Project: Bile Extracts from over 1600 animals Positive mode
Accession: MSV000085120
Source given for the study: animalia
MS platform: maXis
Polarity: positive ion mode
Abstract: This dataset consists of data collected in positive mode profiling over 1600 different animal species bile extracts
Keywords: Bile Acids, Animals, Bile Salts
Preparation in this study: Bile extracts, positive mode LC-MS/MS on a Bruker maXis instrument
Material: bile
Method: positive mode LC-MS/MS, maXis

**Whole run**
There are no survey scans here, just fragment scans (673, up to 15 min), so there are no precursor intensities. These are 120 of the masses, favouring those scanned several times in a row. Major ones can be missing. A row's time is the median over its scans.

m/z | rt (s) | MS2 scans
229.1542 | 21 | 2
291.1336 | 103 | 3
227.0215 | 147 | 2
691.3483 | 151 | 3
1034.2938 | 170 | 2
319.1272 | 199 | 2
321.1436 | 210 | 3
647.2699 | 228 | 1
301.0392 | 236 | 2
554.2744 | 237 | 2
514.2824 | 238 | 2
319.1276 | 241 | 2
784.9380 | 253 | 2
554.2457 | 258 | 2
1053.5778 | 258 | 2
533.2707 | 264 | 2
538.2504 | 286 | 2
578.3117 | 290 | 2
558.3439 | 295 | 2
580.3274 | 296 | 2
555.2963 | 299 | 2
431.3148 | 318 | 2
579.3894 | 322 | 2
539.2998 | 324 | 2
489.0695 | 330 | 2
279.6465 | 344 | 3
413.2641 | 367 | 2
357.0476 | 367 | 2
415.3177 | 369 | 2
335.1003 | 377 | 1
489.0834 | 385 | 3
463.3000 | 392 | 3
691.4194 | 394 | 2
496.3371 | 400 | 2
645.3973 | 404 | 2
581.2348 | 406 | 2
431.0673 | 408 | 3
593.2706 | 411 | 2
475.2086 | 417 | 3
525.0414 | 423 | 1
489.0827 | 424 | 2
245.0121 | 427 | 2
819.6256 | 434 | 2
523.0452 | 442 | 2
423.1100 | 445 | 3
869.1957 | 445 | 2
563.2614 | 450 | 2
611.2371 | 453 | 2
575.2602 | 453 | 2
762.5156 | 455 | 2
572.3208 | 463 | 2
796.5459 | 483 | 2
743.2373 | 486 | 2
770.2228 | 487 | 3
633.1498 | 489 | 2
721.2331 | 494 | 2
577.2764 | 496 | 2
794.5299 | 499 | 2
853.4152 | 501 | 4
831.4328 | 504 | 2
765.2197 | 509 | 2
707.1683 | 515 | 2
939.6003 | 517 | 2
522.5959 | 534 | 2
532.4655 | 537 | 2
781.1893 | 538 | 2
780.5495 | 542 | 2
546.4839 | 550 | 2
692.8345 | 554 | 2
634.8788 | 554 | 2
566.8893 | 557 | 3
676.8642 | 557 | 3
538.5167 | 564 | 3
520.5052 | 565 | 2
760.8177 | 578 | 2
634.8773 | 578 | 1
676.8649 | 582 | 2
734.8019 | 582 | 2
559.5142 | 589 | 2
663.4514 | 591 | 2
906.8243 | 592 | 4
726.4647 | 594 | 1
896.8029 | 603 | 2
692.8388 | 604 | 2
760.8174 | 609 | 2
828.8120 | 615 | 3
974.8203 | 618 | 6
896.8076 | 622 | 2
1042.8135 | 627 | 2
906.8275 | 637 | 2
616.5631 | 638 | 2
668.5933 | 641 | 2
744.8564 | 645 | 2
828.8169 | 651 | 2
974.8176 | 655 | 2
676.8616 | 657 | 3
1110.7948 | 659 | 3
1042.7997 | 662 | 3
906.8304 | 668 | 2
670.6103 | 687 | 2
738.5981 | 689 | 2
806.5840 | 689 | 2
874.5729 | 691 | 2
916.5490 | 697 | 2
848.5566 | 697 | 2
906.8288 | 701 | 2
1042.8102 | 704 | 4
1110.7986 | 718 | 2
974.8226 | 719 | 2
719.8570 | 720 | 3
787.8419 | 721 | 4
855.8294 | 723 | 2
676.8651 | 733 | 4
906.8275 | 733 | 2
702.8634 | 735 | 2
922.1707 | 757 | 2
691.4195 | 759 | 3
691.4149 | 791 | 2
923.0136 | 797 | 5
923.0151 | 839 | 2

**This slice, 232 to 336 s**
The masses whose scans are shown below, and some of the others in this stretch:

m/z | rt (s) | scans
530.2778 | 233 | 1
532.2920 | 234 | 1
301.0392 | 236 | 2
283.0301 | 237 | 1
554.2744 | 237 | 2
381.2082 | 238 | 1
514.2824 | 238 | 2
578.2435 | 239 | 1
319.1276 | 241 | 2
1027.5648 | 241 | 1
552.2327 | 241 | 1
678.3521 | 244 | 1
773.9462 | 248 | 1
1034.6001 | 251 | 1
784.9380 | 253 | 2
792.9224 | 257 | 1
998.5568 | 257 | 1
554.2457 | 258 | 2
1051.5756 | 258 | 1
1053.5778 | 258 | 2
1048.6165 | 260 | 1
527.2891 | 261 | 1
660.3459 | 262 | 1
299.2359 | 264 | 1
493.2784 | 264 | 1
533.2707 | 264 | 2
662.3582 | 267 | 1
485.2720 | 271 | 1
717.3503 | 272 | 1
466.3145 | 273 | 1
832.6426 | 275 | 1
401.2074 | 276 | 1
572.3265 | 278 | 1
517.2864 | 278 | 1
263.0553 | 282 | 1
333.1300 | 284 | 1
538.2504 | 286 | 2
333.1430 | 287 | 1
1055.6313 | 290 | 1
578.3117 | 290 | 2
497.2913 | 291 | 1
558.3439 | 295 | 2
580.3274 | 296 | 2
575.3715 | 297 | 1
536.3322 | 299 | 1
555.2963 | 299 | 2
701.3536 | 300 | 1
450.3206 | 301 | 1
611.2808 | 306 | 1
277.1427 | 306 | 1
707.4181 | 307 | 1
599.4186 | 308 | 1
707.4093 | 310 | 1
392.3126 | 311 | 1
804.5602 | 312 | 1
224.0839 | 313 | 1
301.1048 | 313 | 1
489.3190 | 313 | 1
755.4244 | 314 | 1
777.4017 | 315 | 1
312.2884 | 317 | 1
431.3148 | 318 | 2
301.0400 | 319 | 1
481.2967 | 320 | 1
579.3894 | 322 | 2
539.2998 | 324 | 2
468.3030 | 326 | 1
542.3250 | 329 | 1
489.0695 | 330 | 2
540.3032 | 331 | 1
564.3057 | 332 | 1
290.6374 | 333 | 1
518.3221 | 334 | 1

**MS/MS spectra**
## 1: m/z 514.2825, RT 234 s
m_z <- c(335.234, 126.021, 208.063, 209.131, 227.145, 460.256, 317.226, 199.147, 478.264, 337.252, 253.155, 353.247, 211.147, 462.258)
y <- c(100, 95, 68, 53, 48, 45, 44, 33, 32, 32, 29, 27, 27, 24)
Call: Ion C26H44NO7S+, likely [M+H]+ of C26H43NO7S; structure open. Likely class: Steroids and steroid derivatives.
Ranked candidates for C26H43NO7S [M+H]+: 7-oxo-taurodeoxycholate, CC(CCC(=O)NCCS(=O)(=O)O)C1CCC2C3C(=O)CC4CC(O)CCC4(C)C3CC(O)C12C (49%) | CC(CCC(=O)NCCS(=O)(=O)O)C1CCC23C4C(CC(O)C12C)C1(C)CCC(O)CC1CC43O (3%) | other (48%)
Fragment ions: 126.021 C2H8NO3S+ | 199.147 C15H19+ | 208.063 C7H14NO4S+ | 209.131 C16H17+ | 211.147 C16H19+ | 317.226 C24H29+ | 335.234 C24H31O+ | 478.264 C26H40NO5S+ loss of 2 H2O

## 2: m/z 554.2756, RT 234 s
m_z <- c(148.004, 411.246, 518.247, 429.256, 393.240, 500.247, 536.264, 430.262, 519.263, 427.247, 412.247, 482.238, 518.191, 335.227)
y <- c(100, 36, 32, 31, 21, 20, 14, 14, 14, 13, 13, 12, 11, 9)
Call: Ion C26H45NNaO8S+, likely [M+Na]+ of C26H45NO8S; structure open. Likely class: Steroids and steroid derivatives.
Ranked candidates for C26H45NO8S [M+Na]+: CC(CCC(=O)NCCS(=O)(=O)O)C1CCC2C3C(O)C(O)C4CC(O)CCC4(C)C3CC(O)C12C (in silico) (8%) | CC(CCC(=O)NCCS(=O)(=O)O)C1CCC2C3C(O)CC4C(O)C(O)CCC4(C)C3CC(O)C12C (4%) | other (88%)
Fragment ions: 148.004 C2H7NNaO3S+ | 536.264 C26H43NNaO7S+ loss of H2O

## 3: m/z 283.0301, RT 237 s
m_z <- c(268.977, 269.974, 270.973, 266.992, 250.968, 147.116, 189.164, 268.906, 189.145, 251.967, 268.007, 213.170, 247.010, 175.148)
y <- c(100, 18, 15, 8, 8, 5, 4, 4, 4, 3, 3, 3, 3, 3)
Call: Likely inorganic or metal-containing ion. This scan alone may not settle the call.

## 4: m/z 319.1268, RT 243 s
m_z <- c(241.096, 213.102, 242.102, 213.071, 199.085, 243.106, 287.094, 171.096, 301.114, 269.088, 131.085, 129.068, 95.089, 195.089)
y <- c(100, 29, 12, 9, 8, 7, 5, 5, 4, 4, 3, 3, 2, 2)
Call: Ion formula probably C16H19N2O5+.
Fragment ions: 199.085 C12H11N2O+ | 213.102 C13H13N2O+ | 241.096 C14H13N2O2+ loss of C2H6O3

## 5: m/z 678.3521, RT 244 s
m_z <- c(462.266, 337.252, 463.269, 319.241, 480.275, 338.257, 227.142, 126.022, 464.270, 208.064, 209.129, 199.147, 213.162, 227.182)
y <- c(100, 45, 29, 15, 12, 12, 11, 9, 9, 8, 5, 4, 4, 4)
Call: Ion C32H56NO12S+, likely [M+H]+ of C32H55NO12S; structure open.
Ranked candidates for C32H55NO12S [M+H]+: CC(CCC(=O)NCCS(=O)(=O)O)C1CCC2C3C(O)CC4CC(OC5OC(CO)C(O)C(O)C5O)CCC4(C)C3CC(O)C12C (43%) | other (57%)
Fragment ions: 126.022 C2H8NO3S+ | 199.147 C15H19+ | 208.064 C7H14NO4S+ | 213.162 C16H21+ | 227.142 C16H19O+ | 227.182 C14H27S+ | 319.241 C24H31+ | 337.252 C24H33O+ | 462.266 C22H40NO9+

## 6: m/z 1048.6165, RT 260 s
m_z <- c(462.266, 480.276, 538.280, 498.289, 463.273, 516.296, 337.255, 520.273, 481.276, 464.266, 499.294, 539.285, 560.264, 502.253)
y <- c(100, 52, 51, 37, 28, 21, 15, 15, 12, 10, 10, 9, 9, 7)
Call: Composition C52H94N3O14S2+; not identified further. This ion alone may not settle the call.

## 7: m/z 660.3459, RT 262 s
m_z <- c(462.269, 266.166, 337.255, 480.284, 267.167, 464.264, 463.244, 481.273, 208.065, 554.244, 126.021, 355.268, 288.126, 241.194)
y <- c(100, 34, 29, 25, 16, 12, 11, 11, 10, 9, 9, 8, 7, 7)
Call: Ion formula probably C32H54NO11S+. This ion alone may not settle the call.
Fragment ions: 126.021 C2H8NO3S+ | 208.065 C7H14NO4S+ | 241.194 C18H25+ | 355.268 C21H39O2S+ | 463.244 C29H35O5+ | 481.273 C30H41O3S+

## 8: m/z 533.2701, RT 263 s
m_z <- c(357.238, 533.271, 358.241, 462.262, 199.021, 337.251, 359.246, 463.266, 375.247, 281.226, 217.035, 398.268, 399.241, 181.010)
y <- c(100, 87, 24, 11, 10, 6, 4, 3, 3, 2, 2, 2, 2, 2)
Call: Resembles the [M+Na]+ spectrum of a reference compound (CC(CCC(=O)O)C1CCC2C3CCC4CC(OC5OC(C(=O)O)C(O)C(O)C5O)CCC4(C)C3CC(O)C12C, m/z 591.3140); the precursor differs by -C3H6O. (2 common, 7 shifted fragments) Likely C27H42O9, observed as [M+Na]+. The scaffold is a hypothesis.
Fragment ions: 199.021 C6H8NaO6+ | 217.035 C8H9O7+ | 357.238 C21H34NaO3+ | 375.247 C21H36NaO4+ | 533.271 C27H42NaO9+ precursor

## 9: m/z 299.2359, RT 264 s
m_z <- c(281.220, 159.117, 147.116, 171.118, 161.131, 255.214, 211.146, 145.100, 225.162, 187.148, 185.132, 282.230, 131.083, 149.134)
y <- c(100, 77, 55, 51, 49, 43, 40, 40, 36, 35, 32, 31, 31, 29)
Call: Small ions: 159.117 C12H15+.

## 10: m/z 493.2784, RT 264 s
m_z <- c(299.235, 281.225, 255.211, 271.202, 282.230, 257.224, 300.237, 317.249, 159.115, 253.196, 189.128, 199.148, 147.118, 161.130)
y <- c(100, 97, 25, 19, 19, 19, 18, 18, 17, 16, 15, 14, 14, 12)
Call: Ion formula probably C27H41O8+. Likely class: Steroids and steroid derivatives.
Ranked candidates: CC(=O)C1CCC2C3CC=C4CC(OC5OC(C(=O)O)C(O)C(O)C5O)CCC4(C)C3CCC12C as [M+H]+ (in silico) (9%) | 17alpha-hydroxypregnanolone glucuronide, CC(=O)C1(O)CCC2C3CCC4CC(OC5OC(C(=O)O)C(O)C(O)C5O)CCC4(C)C3CCC21C as [M+H-H2O]+ (3%) | other (88%)
Fragment ions: 147.118 C11H15+ | 189.128 C13H17O+ | 199.148 C15H19+ | 253.196 C19H25+ | 255.211 C19H27+ | 257.224 C19H29+ | 281.225 C21H29+ | 299.235 C21H31O+ | 317.249 C21H33O2+

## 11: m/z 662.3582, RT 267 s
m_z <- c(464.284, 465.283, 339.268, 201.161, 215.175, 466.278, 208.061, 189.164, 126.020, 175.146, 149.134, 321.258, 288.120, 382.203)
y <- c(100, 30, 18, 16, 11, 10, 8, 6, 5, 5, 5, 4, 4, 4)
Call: Ion C32H56NO11S+, likely [M+H]+ of C32H55NO11S; structure open.
Ranked candidates for C32H55NO11S [M+H]+: CC(CCC(=O)NCCS(=O)(=O)O)C1CCC2C3C(O)CC4CC(OC5OC(CO)C(O)C(O)C5O)CCC4(C)C3CCC12C (in silico) (18%) | CC(CCC(=O)NCCS(=O)(=O)O)C1CCC2C3C(OC4OC(CO)C(O)C(O)C4O)CC4CC(O)CCC4(C)C3CCC12C (in silico) (3%) | CC(CCC(=O)NCCS(=O)(=O)O)C1CCC2C3CCC4CC(OC5OC(CO)C(O)C(O)C5O)CCC4(C)C3CC(O)C12C (in silico) (3%) | other (76%)
Fragment ions: 126.020 C5H4NO3+ | 149.134 C11H17+ | 189.164 C14H21+ | 208.061 C10H10NO4+

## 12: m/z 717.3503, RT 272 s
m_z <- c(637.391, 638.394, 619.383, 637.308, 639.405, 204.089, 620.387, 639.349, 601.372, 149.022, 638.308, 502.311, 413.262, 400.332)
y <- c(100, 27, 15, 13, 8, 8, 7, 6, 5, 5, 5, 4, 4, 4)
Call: Ion C33H58NaO13S+, likely [M+Na]+ of C33H58O13S; structure open.
Fragment ions: 413.262 C24H38NaO4+ | 619.383 C33H56NaO9+ loss of H2O4S | 637.391 C33H58NaO10+ loss of SO3 | 639.349 C32H56NaO9S+ loss of CH2O4

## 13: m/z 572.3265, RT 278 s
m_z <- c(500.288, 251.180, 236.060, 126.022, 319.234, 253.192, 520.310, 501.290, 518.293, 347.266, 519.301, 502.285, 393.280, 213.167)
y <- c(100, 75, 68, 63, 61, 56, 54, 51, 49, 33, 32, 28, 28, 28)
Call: Composition C29H50NO8S+; not identified further.
Fragment ions: 126.022 C2H8NO3S+ | 213.167 C13H25S+ | 236.060 C8H14NO5S+ | 253.192 C19H25+ | 502.285 C25H44NO7S+ loss of C4H6O | 518.293 C29H44NO5S+ loss of 3 H2O

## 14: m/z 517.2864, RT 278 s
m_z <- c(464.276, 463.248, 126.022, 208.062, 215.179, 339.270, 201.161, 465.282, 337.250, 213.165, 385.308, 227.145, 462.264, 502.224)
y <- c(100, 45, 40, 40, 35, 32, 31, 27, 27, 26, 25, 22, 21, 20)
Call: [M+H]+ of C26H44O8S; best candidate, uncertain: CC(CCC(=O)OCCS(=O)(=O)O)C1CCC2C3C(O)CC4CC(O)CCC4(C)C3CC(O)C12C. This scan alone may not settle the call.
Ranked candidates for C26H44O8S [M+H]+: CC(CCC(=O)OCCS(=O)(=O)O)C1CCC2C3C(O)CC4CC(O)CCC4(C)C3CC(O)C12C (57%) | other (43%)
Fragment ions: 213.165 C16H21+ | 215.179 C16H23+ | 227.145 C13H23OS+ | 337.250 C24H33O+ | 463.248 C26H39O5S+ loss of 3 H2O

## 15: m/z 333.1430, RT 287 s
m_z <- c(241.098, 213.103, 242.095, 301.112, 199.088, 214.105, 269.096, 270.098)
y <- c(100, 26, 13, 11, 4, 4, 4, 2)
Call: Ion C17H21N2O5+, likely [M+H]+ of C17H20N2O5; structure open.
Ranked candidates for C17H20N2O5 [M+H]+: COC(=O)C=C(Nc1cccc(N2CCCC2=O)c1C)C(=O)OC (6%) | COC(=O)C=C(Nc1ccc(C)c(N2CCCC2=O)c1)C(=O)OC (5%) | COC(=O)C1=C(C(C)=O)N2N=CC3=C(CCCC3)C2C1C(=O)OC (4%) | COC(=O)C=C(Nc1cc(N2CCCC2=O)ccc1C)C(=O)OC (4%) | other (81%)
Fragment ions: 213.103 C13H13N2O+ | 241.098 C14H13N2O2+ loss of C3H8O3

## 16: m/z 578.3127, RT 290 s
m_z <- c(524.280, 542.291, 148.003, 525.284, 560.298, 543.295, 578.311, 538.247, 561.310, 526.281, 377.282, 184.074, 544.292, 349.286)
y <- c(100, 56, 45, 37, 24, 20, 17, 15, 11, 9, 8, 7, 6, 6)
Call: Level 3: related to the [M+Na]+ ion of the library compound, CC(CCC(O)C(C)C(=O)NCCS(=O)(=O)O)C1CCC2C3C(O)CC4CC(O)CCC4(C)C3CC(O)C12C, with -H2O (-18.0106 Da). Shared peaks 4, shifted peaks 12. Ion formula C29H49NNaO7S+. Treat the relationship as a lead only.
Fragment ions: 560.298 C29H47NNaO6S+ loss of H2O | 578.311 C29H49NNaO7S+ precursor

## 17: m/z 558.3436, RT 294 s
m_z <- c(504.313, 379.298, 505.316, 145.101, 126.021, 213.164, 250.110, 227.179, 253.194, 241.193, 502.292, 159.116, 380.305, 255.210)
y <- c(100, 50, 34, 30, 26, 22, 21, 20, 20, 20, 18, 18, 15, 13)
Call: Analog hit: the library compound | CC(CCC(O)C(C)C(=O)NCCS(=O)(=O)O)C1CCC2C3C(O)CC4CC(O)CCC4(C)C3CC(O)C12C | [M+H]+ | delta -15.9949 | -O. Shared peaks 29, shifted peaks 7. So [M+H]+ of C29H51NO7S. The link is tentative.
Fragment ions: 126.021 C2H8NO3S+ | 145.101 C11H13+ | 159.116 C12H15+ | 213.164 C16H21+ | 227.179 C17H23+ | 241.193 C18H25+ | 250.110 C10H20NO4S+ | 253.194 C19H25+ | 255.210 C19H27+ | 379.298 C27H39O+ | 504.313 C29H46NO4S+ loss of 3 H2O

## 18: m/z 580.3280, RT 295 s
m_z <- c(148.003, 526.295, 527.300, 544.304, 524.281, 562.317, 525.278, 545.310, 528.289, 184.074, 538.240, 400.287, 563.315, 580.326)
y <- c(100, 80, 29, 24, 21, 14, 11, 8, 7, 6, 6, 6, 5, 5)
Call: Comes out with scan 17, and together they fit one molecule, C29H51NO7S, as [M+H]+ there and [M+Na]+ here. So this ion is probably C29H51NNaO7S+.
Fragment ions: 562.317 C29H49NNaO6S+ loss of H2O | 580.326 C29H51NNaO7S+ precursor

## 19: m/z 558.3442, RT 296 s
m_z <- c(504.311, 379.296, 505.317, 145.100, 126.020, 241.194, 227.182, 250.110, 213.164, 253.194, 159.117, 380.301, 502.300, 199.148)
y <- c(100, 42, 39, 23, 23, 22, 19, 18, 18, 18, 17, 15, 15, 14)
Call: Level 3: related to the [M+H]+ ion of a known compound, CC(CCC(O)C(C)C(=O)NCCS(=O)(=O)O)C1CCC2C3C(O)CC4CC(O)CCC4(C)C3CC(O)C12C, with -O (-15.9949 Da). (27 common, 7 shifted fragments) Ion C29H52NO7S+, neutral C29H51NO7S. The formula is firmer than the structure.
Fragment ions: 126.020 C2H8NO3S+ | 145.100 C11H13+ | 159.117 C12H15+ | 199.148 C15H19+ | 213.164 C16H21+ | 227.182 C14H27S+ | 241.194 C18H25+ | 250.110 C10H20NO4S+ | 253.194 C19H25+ | 379.296 C27H39O+ | 504.311 C29H46NO4S+ loss of 3 H2O

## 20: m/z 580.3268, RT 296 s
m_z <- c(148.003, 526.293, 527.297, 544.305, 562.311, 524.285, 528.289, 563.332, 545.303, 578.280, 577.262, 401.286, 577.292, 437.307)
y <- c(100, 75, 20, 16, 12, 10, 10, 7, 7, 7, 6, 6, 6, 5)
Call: Appears at about the same time as scan 17, and together they fit one molecule, C29H51NO7S, as [M+H]+ there and [M+Na]+ here. So this ion is probably C29H51NNaO7S+.
Fragment ions: 562.311 C29H49NNaO6S+ loss of H2O

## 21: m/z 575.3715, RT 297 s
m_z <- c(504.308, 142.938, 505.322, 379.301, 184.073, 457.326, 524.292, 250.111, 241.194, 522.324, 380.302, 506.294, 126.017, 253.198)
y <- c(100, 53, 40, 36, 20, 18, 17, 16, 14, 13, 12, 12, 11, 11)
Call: Comes out with scan 17, and the two masses fit one molecule, C29H51NO7S, as [M+H]+ there and [M+NH4]+ here. [M+NH4]+ of C29H51NO7S; a weak lead is CC(CCCC(C)C1CCC2C3C(O)CC4CC(O)CCC4(C)C3CC(O)C12C)C(=O)NCCS(=O)(=O)O or something close to it. This scan alone may not settle the call.
Ranked candidates for C29H51NO7S [M+NH4]+: CC(CCCC(C)C1CCC2C3C(O)CC4CC(O)CCC4(C)C3CC(O)C12C)C(=O)NCCS(=O)(=O)O (21%) | CC(CCCC(C)C1CCC2C3C(O)CC4CC(O)CC(O)C4(C)C3CCC12C)C(=O)NCCS(=O)(=O)O (3%) | other (76%)
Fragment ions: 126.017 C5H4NO3+ | 241.194 C18H25+ | 250.111 C10H20NO4S+ | 253.198 C16H29S+ | 522.324 C29H48NO5S+ loss of 2 H2O + NH3

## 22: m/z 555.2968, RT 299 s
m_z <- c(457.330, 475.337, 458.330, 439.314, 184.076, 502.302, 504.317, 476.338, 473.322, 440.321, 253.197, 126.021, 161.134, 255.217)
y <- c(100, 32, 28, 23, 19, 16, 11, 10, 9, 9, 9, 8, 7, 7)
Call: Ion C27H48NaO8S+, likely [M+Na]+ of C27H48O8S; structure open.
Fragment ions: 161.134 C9H21S+ | 457.330 C27H46NaO4+ loss of H2O4S | 473.322 C27H46NaO5+ loss of H2O3S | 475.337 C27H48NaO5+ loss of SO3

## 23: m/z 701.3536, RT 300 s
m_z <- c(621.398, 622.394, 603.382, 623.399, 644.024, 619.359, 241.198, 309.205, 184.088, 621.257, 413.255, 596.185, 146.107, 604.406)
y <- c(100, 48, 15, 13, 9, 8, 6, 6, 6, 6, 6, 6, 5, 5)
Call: Ion formula probably C33H58NaO12S+.
Fragment ions: 241.198 C15H29S+ | 603.382 C33H56NaO8+ loss of H2O4S | 621.398 C33H58NaO9+ loss of SO3

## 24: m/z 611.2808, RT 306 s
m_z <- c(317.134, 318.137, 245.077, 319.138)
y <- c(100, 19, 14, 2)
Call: Ion formula probably C32H44NaO10+.
Fragment ions: 245.077 C12H14NaO4+

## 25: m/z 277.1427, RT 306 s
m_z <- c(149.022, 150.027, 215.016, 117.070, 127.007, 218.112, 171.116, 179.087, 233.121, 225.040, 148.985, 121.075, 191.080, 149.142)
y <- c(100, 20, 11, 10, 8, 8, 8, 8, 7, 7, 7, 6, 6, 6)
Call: Ion formula probably C16H21O4+. This scan alone may not settle the call.
Fragment ions: 117.070 C9H9+ | 149.022 C8H5O3+ | 171.116 C13H15+

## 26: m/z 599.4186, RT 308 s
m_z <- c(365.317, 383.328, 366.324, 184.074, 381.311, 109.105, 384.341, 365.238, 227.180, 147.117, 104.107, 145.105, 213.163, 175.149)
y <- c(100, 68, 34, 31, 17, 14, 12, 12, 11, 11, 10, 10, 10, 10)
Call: Small ions: 147.117 C11H15+, 104.107 C5H14NO+.

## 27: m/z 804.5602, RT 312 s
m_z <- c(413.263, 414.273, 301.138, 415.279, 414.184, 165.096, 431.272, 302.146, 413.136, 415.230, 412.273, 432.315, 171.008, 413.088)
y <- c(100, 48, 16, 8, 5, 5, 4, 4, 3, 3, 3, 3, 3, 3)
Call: Ion formula probably C48H79KNO6+. This ion alone may not settle the call.
Fragment ions: 301.138 C20H22K+

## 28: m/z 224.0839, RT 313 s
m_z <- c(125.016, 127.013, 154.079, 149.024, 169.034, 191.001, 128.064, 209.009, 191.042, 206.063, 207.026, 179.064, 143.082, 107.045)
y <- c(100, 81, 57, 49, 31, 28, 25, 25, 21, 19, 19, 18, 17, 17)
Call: Ion formula probably C12H15ClNO+. Much of the strong signal is not assigned to this ion.

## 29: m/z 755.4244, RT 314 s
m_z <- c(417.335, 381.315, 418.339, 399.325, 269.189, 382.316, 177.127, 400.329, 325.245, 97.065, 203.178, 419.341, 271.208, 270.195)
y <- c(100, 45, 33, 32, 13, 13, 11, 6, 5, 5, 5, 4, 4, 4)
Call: Ion formula probably C39H63O14+.
Fragment ions: 97.065 C6H9O+ | 177.127 C12H17O+ | 203.178 C15H23+ | 269.189 C19H25O+ | 381.315 C27H41O+ | 399.325 C27H43O2+ | 417.335 C27H45O3+

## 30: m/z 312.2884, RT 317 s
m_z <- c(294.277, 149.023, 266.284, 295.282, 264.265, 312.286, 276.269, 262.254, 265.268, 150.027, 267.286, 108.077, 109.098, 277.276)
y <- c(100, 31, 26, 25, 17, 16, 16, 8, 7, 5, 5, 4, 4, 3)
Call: Composition C19H38NO2+; not identified further. This scan alone may not settle the call.
Fragment ions: 262.254 C18H32N+ | 266.284 C18H36N+ loss of CH2O2 | 276.269 C19H34N+ loss of 2 H2O | 294.277 C19H36NO+ loss of H2O | 312.286 C19H38NO2+ precursor

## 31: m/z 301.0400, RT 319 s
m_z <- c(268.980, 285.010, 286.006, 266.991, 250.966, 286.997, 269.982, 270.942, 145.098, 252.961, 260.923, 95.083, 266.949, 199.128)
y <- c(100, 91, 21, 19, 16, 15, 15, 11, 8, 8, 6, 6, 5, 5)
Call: Likely siloxane background ion. This scan alone may not settle the call.

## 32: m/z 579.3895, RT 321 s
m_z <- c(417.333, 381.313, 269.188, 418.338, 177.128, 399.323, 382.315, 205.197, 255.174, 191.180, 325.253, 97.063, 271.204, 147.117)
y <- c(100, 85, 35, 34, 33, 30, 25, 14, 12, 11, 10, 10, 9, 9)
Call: Ion C33H55O8+, likely [M+H]+ of C33H54O8; structure open. Likely class: Steroids and steroid derivatives.
Fragment ions: 147.117 C11H15+ | 177.128 C12H17O+ | 191.180 C14H23+ | 255.174 C18H23O+ | 269.188 C19H25O+ | 271.204 C19H27O+ | 325.253 C23H33O+ | 381.313 C27H41O+ | 399.323 C27H43O2+ | 417.333 C27H45O3+

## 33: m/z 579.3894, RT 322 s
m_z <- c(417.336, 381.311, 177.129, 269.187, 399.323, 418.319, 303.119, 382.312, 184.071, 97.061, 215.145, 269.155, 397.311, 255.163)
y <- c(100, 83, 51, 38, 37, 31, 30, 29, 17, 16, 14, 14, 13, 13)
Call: Ion formula probably C33H55O8+.
Fragment ions: 177.129 C12H17O+ | 269.155 C18H21O2+ | 269.187 C19H25O+ | 381.311 C27H41O+ | 397.311 C27H41O2+ | 399.323 C27H43O2+ | 417.336 C27H45O3+

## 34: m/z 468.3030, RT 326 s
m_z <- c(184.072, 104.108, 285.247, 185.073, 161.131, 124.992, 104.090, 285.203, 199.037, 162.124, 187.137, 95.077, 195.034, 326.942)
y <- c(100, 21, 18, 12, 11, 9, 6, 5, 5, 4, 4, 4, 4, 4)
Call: Ion formula probably C22H47NO7P+. Likely class: Glycerophospholipids.
Fragment ions: 104.108 C5H14NO+ | 161.131 C12H17+ | 184.072 C5H15NO4P+

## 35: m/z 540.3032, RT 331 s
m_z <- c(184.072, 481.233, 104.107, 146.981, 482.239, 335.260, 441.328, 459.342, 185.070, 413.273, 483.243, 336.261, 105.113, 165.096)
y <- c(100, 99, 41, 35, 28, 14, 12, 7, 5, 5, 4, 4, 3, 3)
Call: Composition C26H48NNaO7P+; not identified further. Likely class: Glycerophospholipids.
Fragment ions: 104.107 C5H14NO+ | 146.981 C2H5NaO4P+ | 481.233 C23H39NaO7P+ loss of C3H9N

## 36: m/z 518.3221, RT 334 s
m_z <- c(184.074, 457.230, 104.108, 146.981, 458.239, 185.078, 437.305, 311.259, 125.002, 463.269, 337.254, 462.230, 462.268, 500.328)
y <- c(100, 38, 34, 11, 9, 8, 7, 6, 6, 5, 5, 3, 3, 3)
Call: Likely the lipid LPC 18:3 (C26H48NO7P, [M+H]+).
Fragment ions: 104.108 C5H14NO+ | 311.259 C19H35O3+ | 337.254 C24H33O+

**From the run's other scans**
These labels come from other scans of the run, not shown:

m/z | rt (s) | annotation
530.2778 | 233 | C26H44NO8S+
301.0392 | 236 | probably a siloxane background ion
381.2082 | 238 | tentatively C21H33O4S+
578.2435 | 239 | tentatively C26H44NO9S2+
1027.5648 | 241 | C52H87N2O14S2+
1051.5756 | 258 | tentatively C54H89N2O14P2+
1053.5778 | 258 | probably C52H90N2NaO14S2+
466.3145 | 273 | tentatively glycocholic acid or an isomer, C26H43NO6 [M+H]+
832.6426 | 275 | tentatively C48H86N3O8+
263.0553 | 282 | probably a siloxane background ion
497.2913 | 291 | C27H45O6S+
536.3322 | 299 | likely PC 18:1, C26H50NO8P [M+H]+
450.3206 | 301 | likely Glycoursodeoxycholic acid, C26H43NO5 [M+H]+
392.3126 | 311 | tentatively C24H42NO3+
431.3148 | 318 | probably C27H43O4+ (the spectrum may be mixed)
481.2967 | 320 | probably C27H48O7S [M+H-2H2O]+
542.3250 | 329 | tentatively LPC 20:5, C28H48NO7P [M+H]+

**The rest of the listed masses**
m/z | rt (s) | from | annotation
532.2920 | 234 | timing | probably [M+H]+ of the molecule that gives 554.2744 (C26H45NO8S)
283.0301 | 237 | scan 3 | probably an inorganic or metal-containing ion
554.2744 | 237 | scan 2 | probably C26H45NO8S [M+Na]+
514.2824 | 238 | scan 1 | probably C26H43NO7S [M+H]+
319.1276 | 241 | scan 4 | tentatively C16H19N2O5+
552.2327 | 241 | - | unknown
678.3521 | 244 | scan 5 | probably C32H55NO12S [M+H]+
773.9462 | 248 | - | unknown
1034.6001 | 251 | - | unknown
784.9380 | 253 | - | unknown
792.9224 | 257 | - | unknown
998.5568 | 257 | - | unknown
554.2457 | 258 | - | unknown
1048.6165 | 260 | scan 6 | probably C52H94N3O14S2+
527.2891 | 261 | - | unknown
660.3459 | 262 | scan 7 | tentatively C32H54NO11S+
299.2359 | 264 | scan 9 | unknown
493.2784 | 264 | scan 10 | tentatively C27H41O8+
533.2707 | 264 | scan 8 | probably C27H42O9 [M+Na]+
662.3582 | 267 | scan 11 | probably C32H55NO11S [M+H]+
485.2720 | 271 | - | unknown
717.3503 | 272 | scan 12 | probably C33H58O13S [M+Na]+
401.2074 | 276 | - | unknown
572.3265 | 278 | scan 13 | C29H50NO8S+
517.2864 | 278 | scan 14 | tentatively CC(CCC(=O)OCCS(=O)(=O)O)C1CCC2C3C(O)CC4CC(O)CCC4(C)C3CC(O)C12C, C26H44O8S [M+H]+
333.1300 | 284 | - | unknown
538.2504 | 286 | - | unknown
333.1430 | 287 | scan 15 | probably C17H20N2O5 [M+H]+
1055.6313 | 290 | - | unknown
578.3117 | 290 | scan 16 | C29H49NNaO7S+
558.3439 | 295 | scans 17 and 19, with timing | probably [M+H]+ of the molecule that gives 575.3715 (C29H51NO7S)
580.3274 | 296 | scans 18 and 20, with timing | probably [M+Na]+ of the molecule that gives 575.3715 (C29H51NO7S)
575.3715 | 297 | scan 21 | tentatively CC(CCCC(C)C1CCC2C3C(O)CC4CC(O)CCC4(C)C3CC(O)C12C)C(=O)NCCS(=O)(=O)O or an isomer, C29H51NO7S [M+NH4]+
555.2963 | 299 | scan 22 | probably C27H48O8S [M+Na]+
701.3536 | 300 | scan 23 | tentatively C33H58NaO12S+
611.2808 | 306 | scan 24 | tentatively C32H44NaO10+
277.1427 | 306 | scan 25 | tentatively C16H21O4+
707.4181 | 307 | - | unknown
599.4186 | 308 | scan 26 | unknown
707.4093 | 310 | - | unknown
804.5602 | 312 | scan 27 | tentatively C48H79KNO6+
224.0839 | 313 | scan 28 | tentatively C12H15ClNO+ (the spectrum may be mixed)
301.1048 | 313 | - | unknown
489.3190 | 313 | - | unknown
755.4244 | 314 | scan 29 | tentatively C39H63O14+
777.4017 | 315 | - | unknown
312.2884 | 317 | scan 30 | probably C19H38NO2+
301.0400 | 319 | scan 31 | probably a siloxane background ion
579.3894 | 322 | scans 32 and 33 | probably C33H54O8 [M+H]+
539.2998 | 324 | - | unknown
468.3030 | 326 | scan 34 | tentatively C22H47NO7P+
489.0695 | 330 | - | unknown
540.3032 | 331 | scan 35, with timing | probably [M+Na]+ of the molecule that gives 518.3221 (likely LPC 18:3)
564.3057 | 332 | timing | probably [M+Na]+ of the molecule that gives 542.3250 (tentatively LPC 20:5)
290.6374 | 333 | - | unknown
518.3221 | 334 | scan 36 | likely LPC 18:3, C26H48NO7P [M+H]+

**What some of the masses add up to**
- At 237 s, 2 masses probably come from one molecule, C26H45NO8S: 554.2744 [M+Na]+ and 532.2920 [M+H]+.
- At 297 s, 3 masses probably come from one molecule, tentatively CC(CCCC(C)C1CCC2C3C(O)CC4CC(O)CCC4(C)C3CC(O)C12C)C(=O)NCCS(=O)(=O)O or an isomer (C29H51NO7S): 575.3715 [M+NH4]+, 558.3439 [M+H]+ and 580.3274 [M+Na]+.
- At 329 s, 2 masses probably come from one molecule, tentatively LPC 20:5 (C28H48NO7P): 542.3250 [M+H]+ and 564.3057 [M+Na]+.
- At 334 s, 2 masses probably come from one molecule, likely LPC 18:3 (C26H48NO7P): 518.3221 [M+H]+ and 540.3032 [M+Na]+.